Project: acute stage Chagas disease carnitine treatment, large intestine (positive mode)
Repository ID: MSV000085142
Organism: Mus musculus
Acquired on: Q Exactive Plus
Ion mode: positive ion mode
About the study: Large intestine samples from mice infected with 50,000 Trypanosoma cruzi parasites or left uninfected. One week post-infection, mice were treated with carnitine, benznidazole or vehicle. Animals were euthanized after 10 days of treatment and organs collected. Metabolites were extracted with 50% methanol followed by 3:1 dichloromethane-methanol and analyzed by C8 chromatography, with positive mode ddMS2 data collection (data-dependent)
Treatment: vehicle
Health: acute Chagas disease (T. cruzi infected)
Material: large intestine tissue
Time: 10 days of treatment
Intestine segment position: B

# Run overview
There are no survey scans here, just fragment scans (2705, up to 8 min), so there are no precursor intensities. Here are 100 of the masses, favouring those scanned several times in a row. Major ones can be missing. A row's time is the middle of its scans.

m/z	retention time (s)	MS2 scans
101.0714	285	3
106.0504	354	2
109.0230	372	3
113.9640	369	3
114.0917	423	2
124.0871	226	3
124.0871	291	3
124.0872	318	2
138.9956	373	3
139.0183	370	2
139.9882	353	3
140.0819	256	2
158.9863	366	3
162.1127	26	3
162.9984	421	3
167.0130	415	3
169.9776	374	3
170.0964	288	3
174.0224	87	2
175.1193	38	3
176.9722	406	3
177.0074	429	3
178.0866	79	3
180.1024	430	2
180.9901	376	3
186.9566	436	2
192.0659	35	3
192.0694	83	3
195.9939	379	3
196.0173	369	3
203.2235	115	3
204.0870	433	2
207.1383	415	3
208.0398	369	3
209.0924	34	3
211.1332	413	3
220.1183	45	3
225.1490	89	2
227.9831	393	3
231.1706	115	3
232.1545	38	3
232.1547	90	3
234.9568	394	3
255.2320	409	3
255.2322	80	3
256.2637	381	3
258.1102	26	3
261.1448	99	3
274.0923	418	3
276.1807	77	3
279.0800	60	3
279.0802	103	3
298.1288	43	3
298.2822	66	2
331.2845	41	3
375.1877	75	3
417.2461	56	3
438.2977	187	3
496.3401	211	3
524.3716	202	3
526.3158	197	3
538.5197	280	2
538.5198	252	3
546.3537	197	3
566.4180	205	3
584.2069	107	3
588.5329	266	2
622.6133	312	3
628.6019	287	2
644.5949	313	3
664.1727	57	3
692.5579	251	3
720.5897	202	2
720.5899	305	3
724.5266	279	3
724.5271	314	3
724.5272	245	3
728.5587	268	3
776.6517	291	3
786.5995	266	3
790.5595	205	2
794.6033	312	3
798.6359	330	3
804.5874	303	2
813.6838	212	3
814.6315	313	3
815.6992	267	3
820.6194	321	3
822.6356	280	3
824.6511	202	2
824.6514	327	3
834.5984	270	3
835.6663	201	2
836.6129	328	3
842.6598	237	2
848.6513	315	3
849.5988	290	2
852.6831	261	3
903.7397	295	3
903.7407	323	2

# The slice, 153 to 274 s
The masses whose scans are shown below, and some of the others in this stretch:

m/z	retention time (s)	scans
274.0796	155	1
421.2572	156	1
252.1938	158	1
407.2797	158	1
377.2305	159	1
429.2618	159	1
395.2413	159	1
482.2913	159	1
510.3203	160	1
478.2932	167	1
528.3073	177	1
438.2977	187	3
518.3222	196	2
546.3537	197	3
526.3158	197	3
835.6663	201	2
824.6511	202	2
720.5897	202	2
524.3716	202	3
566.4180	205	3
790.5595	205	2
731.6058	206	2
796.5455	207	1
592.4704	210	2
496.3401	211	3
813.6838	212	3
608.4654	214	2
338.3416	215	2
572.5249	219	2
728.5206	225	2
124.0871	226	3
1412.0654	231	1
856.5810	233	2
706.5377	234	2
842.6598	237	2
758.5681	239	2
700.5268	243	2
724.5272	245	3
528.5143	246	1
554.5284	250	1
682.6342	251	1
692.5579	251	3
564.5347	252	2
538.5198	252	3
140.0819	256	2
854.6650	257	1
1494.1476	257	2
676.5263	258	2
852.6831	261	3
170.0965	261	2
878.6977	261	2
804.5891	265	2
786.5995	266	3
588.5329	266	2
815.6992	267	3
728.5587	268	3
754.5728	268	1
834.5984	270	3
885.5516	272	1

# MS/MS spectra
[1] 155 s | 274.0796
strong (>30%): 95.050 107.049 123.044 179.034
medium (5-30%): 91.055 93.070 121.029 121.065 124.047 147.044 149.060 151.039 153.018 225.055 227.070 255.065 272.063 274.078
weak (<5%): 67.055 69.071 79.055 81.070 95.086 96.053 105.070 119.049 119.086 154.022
Best ion formula, uncertain: C15H13O5+. The selected precursor is its M+1 isotope peak.

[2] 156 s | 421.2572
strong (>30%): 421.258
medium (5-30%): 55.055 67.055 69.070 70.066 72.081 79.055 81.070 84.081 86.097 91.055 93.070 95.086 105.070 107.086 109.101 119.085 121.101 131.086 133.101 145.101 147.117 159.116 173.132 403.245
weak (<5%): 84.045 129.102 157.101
Low-mass fragments fit 173.132 C13H17+, 157.101 C12H13+, 147.117 C11H15+, 145.101 C11H13+, 133.101 C10H13+, 131.086 C10H11+, 121.101 C9H13+, 119.085 C9H11+, 109.101 C8H13+, 107.086 C8H11+, 105.070 C8H9+, 95.086 C7H11+, 93.070 C7H9+, 91.055 C7H7+, 86.097 C5H12N+, 84.081 C5H10N+, 84.045 C4H6NO+, 81.070 C6H9+, 79.055 C6H7+, 72.081 C4H10N+, 70.066 C4H8N+, 69.070 C5H9+, 67.055 C5H7+, 55.055 C4H7+. Often a marker: 91.055 (benzyl or tropylium), 86.097 (leucine or isoleucine immonium), 84.081 (lysine or pipecolate immonium); isomers are possible.

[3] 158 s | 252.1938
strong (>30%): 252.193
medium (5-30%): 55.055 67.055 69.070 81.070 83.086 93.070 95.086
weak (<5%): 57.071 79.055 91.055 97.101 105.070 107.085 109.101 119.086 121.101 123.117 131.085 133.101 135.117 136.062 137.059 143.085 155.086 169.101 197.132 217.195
Likely formula C13H27NO2 ([M+Na]+, ion C13H27NNaO2+). Likely class: Fatty Acyls. Another ion of the same compound would help confirm this.
Annotated peaks:
- m/z 252.193 precursor
- m/z 135.117 C10H15+
- m/z 133.101 C10H13+
- m/z 123.117 C9H15+
- m/z 121.101 C9H13+
- m/z 119.086 C9H11+
- m/z 109.101 C8H13+
- m/z 107.085 C8H11+
- m/z 105.070 C8H9+
- m/z 97.101 C7H13+
- m/z 95.086 C7H11+
- m/z 93.070 C7H9+
- m/z 91.055 C7H7+
- m/z 83.086 C6H11+
- m/z 81.070 C6H9+
- m/z 79.055 C6H7+
- m/z 69.070 C5H9+
- m/z 67.055 C5H7+
- m/z 57.071 C4H9+
- m/z 55.055 C4H7+

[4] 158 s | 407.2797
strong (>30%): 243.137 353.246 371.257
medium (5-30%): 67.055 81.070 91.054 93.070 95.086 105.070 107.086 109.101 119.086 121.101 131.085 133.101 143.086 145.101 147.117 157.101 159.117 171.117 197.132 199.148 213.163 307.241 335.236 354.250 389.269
3-alpha-7-beta-12-keto, C24H38O5, [M+H]+, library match (level 2). SMILES C1(=O)CC2C(C(O)CC3CC(O)CCC32C)C2CCC(C(C)CCC(=O)O)C12C.
Annotated peaks:
- m/z 389.269 C24H37O4+
- m/z 371.257 C24H35O3+
- m/z 353.246 C24H33O2+
- m/z 335.236 C24H31O+
- m/z 307.241 C23H31+
- m/z 213.163 C16H21+
- m/z 199.148 C15H19+
- m/z 197.132 C15H17+
- m/z 171.117 C13H15+
- m/z 159.117 C12H15+
- m/z 157.101 C12H13+
- m/z 147.117 C11H15+
- m/z 145.101 C11H13+
- m/z 143.086 C11H11+
- m/z 133.101 C10H13+
- m/z 131.085 C10H11+
- m/z 121.101 C9H13+
- m/z 119.086 C9H11+
- m/z 109.101 C8H13+
- m/z 107.086 C8H11+
- m/z 105.070 C8H9+
- m/z 95.086 C7H11+
- m/z 93.070 C7H9+
- m/z 91.054 C7H7+
- m/z 81.070 C6H9+

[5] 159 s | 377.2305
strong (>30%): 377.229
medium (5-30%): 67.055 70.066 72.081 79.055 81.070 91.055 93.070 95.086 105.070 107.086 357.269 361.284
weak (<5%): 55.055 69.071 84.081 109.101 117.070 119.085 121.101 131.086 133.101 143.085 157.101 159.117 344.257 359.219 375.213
Low-mass fragments fit 159.117 C12H15+, 157.101 C12H13+, 143.085 C11H11+, 133.101 C10H13+, 131.086 C10H11+, 121.101 C9H13+, 119.085 C9H11+, 117.070 C9H9+, 109.101 C8H13+, 107.086 C8H11+, 105.070 C8H9+, 95.086 C7H11+, 93.070 C7H9+, 91.055 C7H7+, 84.081 C5H10N+, 81.070 C6H9+, 79.055 C6H7+, 72.081 C4H10N+, 70.066 C4H8N+, 69.071 C5H9+, 67.055 C5H7+, 55.055 C4H7+. Often a marker: 91.055 (benzyl or tropylium), 84.081 (lysine or pipecolate immonium), 70.066 (proline immonium); isomers are possible.

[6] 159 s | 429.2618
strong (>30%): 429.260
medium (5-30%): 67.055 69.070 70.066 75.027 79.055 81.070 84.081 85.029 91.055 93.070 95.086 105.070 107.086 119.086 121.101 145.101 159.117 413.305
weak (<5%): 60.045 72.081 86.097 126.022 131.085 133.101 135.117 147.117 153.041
Elutes with scan 4, and the two masses fit one molecule, C24H38O5, as [M+H]+ there and [M+Na]+ here. Without that clue: Low-mass fragments fit 159.117 C12H15+, 147.117 C11H15+, 145.101 C11H13+, 135.117 C10H15+, 133.101 C10H13+, 131.085 C10H11+, 121.101 C9H13+, 119.086 C9H11+, 107.086 C8H11+, 105.070 C8H9+, 95.086 C7H11+, 93.070 C7H9+, 91.055 C7H7+, 86.097 C5H12N+, 85.029 C4H5O2+, 84.081 C5H10N+, 81.070 C6H9+, 79.055 C6H7+, 72.081 C4H10N+, 70.066 C4H8N+, 69.070 C5H9+, 67.055 C5H7+, 60.045 C2H6NO+. Often a marker: 91.055 (benzyl or tropylium), 86.097 (leucine or isoleucine immonium), 84.081 (lysine or pipecolate immonium); isomers are possible. Tentative formulas, best first: C22H41N2O2S2+, score 0.08.

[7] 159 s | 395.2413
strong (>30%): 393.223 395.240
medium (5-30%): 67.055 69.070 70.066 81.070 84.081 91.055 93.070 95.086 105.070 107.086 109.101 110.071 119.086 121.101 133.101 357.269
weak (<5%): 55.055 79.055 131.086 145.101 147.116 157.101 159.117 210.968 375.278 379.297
Low-mass fragments fit 159.117 C12H15+, 157.101 C12H13+, 147.116 C11H15+, 145.101 C11H13+, 133.101 C10H13+, 131.086 C10H11+, 121.101 C9H13+, 119.086 C9H11+, 110.071 C5H8N3+, 109.101 C8H13+, 107.086 C8H11+, 105.070 C8H9+, 95.086 C7H11+, 93.070 C7H9+, 91.055 C7H7+, 84.081 C5H10N+, 81.070 C6H9+, 79.055 C6H7+, 70.066 C4H8N+, 69.070 C5H9+, 67.055 C5H7+, 55.055 C4H7+. Often a marker: 110.071 (histidine immonium), 91.055 (benzyl or tropylium), 84.081 (lysine or pipecolate immonium); isomers are possible. Tentative formulas, best first: C18H31N6O4+, score 0.37.

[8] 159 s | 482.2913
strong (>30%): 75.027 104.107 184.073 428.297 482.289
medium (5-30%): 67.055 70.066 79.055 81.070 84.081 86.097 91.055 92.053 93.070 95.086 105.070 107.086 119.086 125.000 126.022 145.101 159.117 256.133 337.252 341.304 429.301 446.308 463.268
Low-mass fragments fit 159.117 C12H15+, 145.101 C11H13+, 119.086 C9H11+, 107.086 C8H11+, 105.070 C8H9+, 104.107 C5H14NO+, 95.086 C7H11+, 93.070 C7H9+, 91.055 C7H7+, 86.097 C5H12N+, 84.081 C5H10N+, 81.070 C6H9+, 79.055 C6H7+, 70.066 C4H8N+, 67.055 C5H7+. Often a marker: 104.107 (choline), 91.055 (benzyl or tropylium); isomers are possible. Tentative formulas, best first: C26H44NO5S+, score 0.27. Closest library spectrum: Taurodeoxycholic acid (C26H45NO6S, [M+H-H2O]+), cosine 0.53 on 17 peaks; too weak to name it.

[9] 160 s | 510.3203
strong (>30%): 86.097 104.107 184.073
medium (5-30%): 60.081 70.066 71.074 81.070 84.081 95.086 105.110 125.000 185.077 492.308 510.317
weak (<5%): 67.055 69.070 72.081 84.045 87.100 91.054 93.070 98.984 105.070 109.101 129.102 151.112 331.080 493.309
A weak lead: LPC 16:1;O, C24H48NO8P, [M+H]+.
Annotated peaks:
- m/z 510.317 precursor
- m/z 492.308 C24H47NO7P+
- m/z 184.073 C5H15NO4P+
- m/z 151.112 C10H15O+
- m/z 125.000 C2H6O4P+
- m/z 104.107 C5H14NO+
- m/z 98.984 H4O4P+
- m/z 95.086 C7H11+
- m/z 86.097 C5H12N+
- m/z 84.081 C5H10N+
- m/z 81.070 C6H9+
- m/z 70.066 C4H8N+
- m/z 67.055 C5H7+
- m/z 60.081 C3H10N+

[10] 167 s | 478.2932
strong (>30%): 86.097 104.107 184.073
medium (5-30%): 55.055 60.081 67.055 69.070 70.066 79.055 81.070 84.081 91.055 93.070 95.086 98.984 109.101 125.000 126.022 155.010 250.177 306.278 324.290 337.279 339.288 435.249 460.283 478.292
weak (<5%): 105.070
Composition C23H45NO7P+; not identified further. Likely class: Glycerophospholipids. This scan alone may not settle the call.
Annotated peaks:
- m/z 478.292 precursor
- m/z 460.283 C23H43NO6P+
- m/z 339.288 C21H39O3+
- m/z 324.290 C20H38NO2+
- m/z 184.073 C5H15NO4P+
- m/z 155.010 C3H8O5P+
- m/z 125.000 C2H6O4P+
- m/z 109.101 C8H13+
- m/z 105.070 C8H9+
- m/z 104.107 C5H14NO+
- m/z 98.984 H4O4P+
- m/z 95.086 C7H11+
- m/z 93.070 C7H9+
- m/z 91.055 C7H7+
- m/z 86.097 C5H12N+
- m/z 84.081 C5H10N+
- m/z 81.070 C6H9+
- m/z 79.055 C6H7+
- m/z 70.066 C4H8N+
- m/z 69.070 C5H9+
- m/z 67.055 C5H7+
- m/z 60.081 C3H10N+
- m/z 55.055 C4H7+

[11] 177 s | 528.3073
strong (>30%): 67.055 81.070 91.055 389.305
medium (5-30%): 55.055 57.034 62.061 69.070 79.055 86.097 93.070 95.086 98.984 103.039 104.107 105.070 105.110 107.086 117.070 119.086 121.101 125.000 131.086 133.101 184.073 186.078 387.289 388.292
Best ion formula, uncertain: C27H47NO7P+. Likely class: Glycerophospholipids. This scan alone may not settle the call.
Annotated peaks:
- m/z 389.305 C25H41O3+
- m/z 387.289 C25H39O3+
- m/z 184.073 C5H15NO4P+
- m/z 133.101 C10H13+
- m/z 131.086 C10H11+
- m/z 125.000 C2H6O4P+
- m/z 121.101 C9H13+
- m/z 119.086 C9H11+
- m/z 117.070 C9H9+
- m/z 107.086 C8H11+
- m/z 105.070 C8H9+
- m/z 104.107 C5H14NO+
- m/z 103.039 C4H7O3+
- m/z 98.984 H4O4P+
- m/z 95.086 C7H11+
- m/z 93.070 C7H9+
- m/z 91.055 C7H7+
- m/z 86.097 C5H12N+
- m/z 81.070 C6H9+
- m/z 79.055 C6H7+
- m/z 69.070 C5H9+
- m/z 67.055 C5H7+
- m/z 62.061 C2H8NO+
- m/z 57.034 C3H5O+
- m/z 55.055 C4H7+

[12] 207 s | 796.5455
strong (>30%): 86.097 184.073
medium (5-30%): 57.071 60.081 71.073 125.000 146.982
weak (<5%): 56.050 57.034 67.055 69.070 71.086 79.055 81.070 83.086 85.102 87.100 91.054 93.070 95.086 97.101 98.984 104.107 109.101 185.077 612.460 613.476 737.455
Likely formula C44H78NO9P ([M+H]+, ion C44H79NO9P+). Likely class: Glycerophospholipids.
Annotated peaks:
- m/z 184.073 C5H15NO4P+
- m/z 125.000 C2H6O4P+
- m/z 86.097 C5H12N+
- m/z 71.086 C5H11+
- m/z 69.070 C5H9+
- m/z 67.055 C5H7+
- m/z 60.081 C3H10N+
- m/z 57.071 C4H9+

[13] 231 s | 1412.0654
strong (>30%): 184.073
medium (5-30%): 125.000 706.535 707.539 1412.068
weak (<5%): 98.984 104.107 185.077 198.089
Best ion formula, uncertain: C76H153N2O16P2+.
Annotated peaks:
- m/z 1412.068 precursor
- m/z 184.073 C5H15NO4P+
- m/z 125.000 C2H6O4P+
- m/z 98.984 H4O4P+

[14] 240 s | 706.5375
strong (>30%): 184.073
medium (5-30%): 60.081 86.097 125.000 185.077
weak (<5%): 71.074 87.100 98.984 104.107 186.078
Fragments are those of a phosphatidylcholine. Mass fits PC 30:0, C38H76NO8P, as [M+H]+. Sum composition; the individual chains are not resolved.
Annotated peaks:
- m/z 184.073 C5H15NO4P+
- m/z 125.000 C2H6O4P+
- m/z 86.097 C5H12N+
- m/z 60.081 C3H10N+

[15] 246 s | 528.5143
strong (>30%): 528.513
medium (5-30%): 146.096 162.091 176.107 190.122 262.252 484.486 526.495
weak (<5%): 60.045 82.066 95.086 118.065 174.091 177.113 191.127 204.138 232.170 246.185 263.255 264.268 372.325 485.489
A weak lead: Cer 36:2;O2, C36H69NO3, [M+H-2H2O]+. Another ion of the same compound would help confirm this.
Annotated peaks:
- m/z 528.513 precursor
- m/z 484.486 C34H62N+
- m/z 264.268 C18H34N+
- m/z 262.252 C18H32N+
- m/z 246.185 C16H24NO+
- m/z 232.170 C15H22NO+
- m/z 204.138 C13H18NO+
- m/z 190.122 C12H16NO+
- m/z 176.107 C11H14NO+
- m/z 162.091 C10H12NO+
- m/z 146.096 C10H12N+
- m/z 118.065 C8H8N+
- m/z 95.086 C7H11+
- m/z 82.066 C5H8N+
- m/z 60.045 C2H6NO+

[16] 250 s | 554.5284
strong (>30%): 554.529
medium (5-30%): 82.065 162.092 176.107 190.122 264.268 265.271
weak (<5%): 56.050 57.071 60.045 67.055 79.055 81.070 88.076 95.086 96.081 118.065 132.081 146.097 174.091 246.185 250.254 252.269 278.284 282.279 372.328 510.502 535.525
Low-mass fragments fit 146.097 C10H12N+, 132.081 C9H10N+, 118.065 C8H8N+, 96.081 C6H10N+, 95.086 C7H11+, 88.076 C4H10NO+, 82.065 C5H8N+, 81.070 C6H9+, 79.055 C6H7+, 67.055 C5H7+, 60.045 C2H6NO+, 57.071 C4H9+, 56.050 C3H6N+.

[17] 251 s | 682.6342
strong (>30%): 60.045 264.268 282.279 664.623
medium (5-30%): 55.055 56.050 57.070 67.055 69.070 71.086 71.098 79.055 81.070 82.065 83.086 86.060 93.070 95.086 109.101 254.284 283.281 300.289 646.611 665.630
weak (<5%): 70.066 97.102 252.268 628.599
A weak lead: Cer 42:1;O4, C42H83NO5, [M+H]+.
Annotated peaks:
- m/z 664.623 C42H82NO4+
- m/z 300.289 C18H38NO2+
- m/z 282.279 C18H36NO+
- m/z 254.284 C17H36N+
- m/z 252.268 C17H34N+
- m/z 109.101 C8H13+
- m/z 97.102 C7H13+
- m/z 95.086 C7H11+
- m/z 93.070 C7H9+
- m/z 86.060 C4H8NO+
- m/z 83.086 C6H11+
- m/z 82.065 C5H8N+
- m/z 81.070 C6H9+
- m/z 79.055 C6H7+
- m/z 71.086 C5H11+
- m/z 70.066 C4H8N+
- m/z 69.070 C5H9+
- m/z 67.055 C5H7+
- m/z 60.045 C2H6NO+
- m/z 57.070 C4H9+
- m/z 56.050 C3H6N+
- m/z 55.055 C4H7+

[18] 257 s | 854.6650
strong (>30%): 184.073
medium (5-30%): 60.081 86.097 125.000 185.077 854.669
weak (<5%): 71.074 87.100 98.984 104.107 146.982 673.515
Best ion formula, uncertain: C49H93NO8P+.
Annotated peaks:
- m/z 854.669 precursor
- m/z 184.073 C5H15NO4P+
- m/z 125.000 C2H6O4P+
- m/z 86.097 C5H12N+
- m/z 60.081 C3H10N+

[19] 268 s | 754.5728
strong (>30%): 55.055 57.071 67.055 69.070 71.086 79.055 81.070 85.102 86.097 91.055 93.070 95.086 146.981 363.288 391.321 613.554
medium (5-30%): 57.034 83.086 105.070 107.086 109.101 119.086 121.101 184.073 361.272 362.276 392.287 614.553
Mass differences fit C2H8NO4P to 613.554. Low-mass fragments fit 121.101 C9H13+, 119.086 C9H11+, 109.101 C8H13+, 107.086 C8H11+, 105.070 C8H9+, 95.086 C7H11+, 93.070 C7H9+, 91.055 C7H7+, 86.097 C5H12N+, 85.102 C6H13+, 83.086 C6H11+, 81.070 C6H9+, 79.055 C6H7+, 71.086 C5H11+, 69.070 C5H9+, 67.055 C5H7+, 57.071 C4H9+, 57.034 C3H5O+, 55.055 C4H7+. Often a marker: 91.055 (benzyl or tropylium); isomers are possible.

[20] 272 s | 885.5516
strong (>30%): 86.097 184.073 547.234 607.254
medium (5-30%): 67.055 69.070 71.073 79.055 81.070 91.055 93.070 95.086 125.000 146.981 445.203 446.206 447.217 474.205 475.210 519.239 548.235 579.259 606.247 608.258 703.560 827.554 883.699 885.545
Low-mass fragments fit 95.086 C7H11+, 93.070 C7H9+, 91.055 C7H7+, 86.097 C5H12N+, 81.070 C6H9+, 79.055 C6H7+, 69.070 C5H9+, 67.055 C5H7+.

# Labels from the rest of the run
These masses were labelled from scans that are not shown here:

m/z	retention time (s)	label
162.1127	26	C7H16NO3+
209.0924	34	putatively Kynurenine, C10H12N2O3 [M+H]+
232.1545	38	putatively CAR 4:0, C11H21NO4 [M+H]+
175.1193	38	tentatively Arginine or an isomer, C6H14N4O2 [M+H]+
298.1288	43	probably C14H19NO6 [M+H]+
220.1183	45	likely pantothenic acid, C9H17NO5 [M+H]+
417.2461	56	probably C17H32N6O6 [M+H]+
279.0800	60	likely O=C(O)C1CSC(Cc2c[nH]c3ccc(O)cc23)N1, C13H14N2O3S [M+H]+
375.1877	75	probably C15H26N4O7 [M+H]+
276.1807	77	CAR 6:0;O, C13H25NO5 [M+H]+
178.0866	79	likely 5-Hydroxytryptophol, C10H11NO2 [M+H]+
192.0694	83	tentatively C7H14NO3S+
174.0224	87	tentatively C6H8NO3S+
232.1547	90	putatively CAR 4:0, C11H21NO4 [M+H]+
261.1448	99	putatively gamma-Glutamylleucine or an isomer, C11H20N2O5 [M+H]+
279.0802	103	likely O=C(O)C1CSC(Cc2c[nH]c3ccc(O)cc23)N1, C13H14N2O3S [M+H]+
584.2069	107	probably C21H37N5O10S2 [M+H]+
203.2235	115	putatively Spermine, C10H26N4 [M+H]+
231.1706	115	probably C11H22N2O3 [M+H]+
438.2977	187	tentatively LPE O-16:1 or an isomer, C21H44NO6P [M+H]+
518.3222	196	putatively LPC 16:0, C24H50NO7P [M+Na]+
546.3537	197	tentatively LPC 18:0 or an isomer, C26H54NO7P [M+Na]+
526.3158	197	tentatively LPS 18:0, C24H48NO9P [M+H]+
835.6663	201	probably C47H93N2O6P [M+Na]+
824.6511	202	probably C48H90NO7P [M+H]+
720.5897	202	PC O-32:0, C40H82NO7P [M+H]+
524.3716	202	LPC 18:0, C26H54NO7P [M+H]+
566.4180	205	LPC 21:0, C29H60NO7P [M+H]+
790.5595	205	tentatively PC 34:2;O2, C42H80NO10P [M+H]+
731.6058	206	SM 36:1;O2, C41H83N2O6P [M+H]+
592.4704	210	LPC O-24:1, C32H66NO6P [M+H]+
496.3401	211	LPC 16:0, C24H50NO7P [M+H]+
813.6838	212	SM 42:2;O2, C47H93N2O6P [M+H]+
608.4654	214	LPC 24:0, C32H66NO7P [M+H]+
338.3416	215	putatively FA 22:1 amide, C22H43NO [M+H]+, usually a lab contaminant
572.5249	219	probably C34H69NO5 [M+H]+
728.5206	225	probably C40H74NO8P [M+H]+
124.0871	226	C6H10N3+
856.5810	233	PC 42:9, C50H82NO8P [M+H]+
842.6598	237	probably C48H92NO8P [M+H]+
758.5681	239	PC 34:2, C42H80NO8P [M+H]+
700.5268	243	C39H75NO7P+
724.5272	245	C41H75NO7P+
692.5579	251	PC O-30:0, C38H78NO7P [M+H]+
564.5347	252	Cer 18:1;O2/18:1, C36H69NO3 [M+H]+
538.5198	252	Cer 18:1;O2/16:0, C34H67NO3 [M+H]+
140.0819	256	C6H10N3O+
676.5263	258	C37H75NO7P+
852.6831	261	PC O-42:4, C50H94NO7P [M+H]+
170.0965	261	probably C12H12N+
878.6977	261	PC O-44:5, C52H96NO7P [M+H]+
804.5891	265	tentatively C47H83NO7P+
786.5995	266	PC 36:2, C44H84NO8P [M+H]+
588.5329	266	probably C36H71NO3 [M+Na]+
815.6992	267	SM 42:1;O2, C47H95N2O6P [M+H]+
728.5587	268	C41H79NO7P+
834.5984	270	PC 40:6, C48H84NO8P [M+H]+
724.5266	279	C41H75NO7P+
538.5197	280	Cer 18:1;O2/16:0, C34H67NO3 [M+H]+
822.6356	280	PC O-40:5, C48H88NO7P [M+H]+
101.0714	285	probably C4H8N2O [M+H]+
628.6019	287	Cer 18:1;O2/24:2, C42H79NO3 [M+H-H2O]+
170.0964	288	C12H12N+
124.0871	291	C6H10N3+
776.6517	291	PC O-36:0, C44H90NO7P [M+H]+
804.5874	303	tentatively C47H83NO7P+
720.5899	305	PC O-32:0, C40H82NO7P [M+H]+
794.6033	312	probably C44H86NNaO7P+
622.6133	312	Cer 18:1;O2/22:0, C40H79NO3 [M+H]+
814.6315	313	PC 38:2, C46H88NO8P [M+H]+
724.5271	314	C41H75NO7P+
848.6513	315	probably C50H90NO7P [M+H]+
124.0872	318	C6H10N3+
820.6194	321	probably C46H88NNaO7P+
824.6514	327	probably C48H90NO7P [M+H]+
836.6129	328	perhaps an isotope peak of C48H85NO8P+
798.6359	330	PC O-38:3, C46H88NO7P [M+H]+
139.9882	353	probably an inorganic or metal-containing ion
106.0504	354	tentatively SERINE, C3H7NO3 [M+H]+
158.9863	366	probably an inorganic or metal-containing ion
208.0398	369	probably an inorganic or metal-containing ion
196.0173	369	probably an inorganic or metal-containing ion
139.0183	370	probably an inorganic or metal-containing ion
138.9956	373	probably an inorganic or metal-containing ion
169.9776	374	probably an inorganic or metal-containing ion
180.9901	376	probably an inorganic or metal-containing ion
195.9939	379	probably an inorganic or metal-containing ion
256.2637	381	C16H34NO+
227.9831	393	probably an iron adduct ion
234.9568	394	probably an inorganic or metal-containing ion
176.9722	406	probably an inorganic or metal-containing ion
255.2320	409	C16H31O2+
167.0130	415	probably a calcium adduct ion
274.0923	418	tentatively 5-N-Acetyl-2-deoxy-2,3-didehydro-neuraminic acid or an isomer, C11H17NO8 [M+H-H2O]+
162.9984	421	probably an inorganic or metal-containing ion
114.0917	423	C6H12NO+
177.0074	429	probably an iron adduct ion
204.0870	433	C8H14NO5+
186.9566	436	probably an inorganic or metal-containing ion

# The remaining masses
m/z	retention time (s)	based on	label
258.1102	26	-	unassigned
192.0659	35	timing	probably [M+H-NH3]+ of the molecule that gives 209.0924 (putatively Kynurenine)
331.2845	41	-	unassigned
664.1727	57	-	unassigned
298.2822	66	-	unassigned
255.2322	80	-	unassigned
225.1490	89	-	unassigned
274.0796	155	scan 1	perhaps an isotope peak of C15H13O5+
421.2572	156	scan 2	unassigned
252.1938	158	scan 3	probably C13H27NO2 [M+Na]+
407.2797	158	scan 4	putatively 3-alpha-7-beta-12-keto, C24H38O5 [M+H]+
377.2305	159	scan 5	unassigned
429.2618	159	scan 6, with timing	probably [M+Na]+ of the molecule that gives 407.2797 (putatively 3-alpha-7-beta-12-keto)
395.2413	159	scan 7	unassigned
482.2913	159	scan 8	unassigned
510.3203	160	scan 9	tentatively LPC 16:1;O, C24H48NO8P [M+H]+
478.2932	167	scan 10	probably C23H45NO7P+
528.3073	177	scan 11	tentatively C27H47NO7P+
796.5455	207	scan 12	probably C44H78NO9P [M+H]+
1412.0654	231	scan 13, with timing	probably [2M+H]+ of the molecule that gives 706.5377 (PC 30:0)
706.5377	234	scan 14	PC 30:0, C38H76NO8P [M+H]+
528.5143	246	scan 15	tentatively Cer 36:2;O2, C36H69NO3 [M+H-2H2O]+
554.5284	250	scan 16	unassigned
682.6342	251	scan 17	tentatively Cer 42:1;O4, C42H83NO5 [M+H]+
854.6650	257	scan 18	tentatively C49H93NO8P+
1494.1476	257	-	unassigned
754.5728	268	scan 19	unassigned
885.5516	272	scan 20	unassigned
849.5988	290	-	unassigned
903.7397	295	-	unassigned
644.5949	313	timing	probably [M+Na]+ of the molecule that gives 622.6133 (Cer 18:1;O2/22:0)
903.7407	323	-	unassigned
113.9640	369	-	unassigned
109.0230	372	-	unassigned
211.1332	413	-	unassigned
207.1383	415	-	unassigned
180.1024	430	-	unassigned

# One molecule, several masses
- At 34 s, 2 masses probably come from one molecule, putatively Kynurenine (C10H12N2O3): 209.0924 [M+H]+ and 192.0659 [M+H-NH3]+.
- At 158 s, 2 masses probably come from one molecule, putatively 3-alpha-7-beta-12-keto (C24H38O5): 407.2797 [M+H]+ and 429.2618 [M+Na]+.
- At 234 s, 2 masses probably come from one molecule, PC 30:0 (C38H76NO8P): 706.5377 [M+H]+ and 1412.0654 [2M+H]+.
- At 312 s, 2 masses probably come from one molecule, Cer 18:1;O2/22:0 (C40H79NO3): 622.6133 [M+H]+ and 644.5949 [M+Na]+.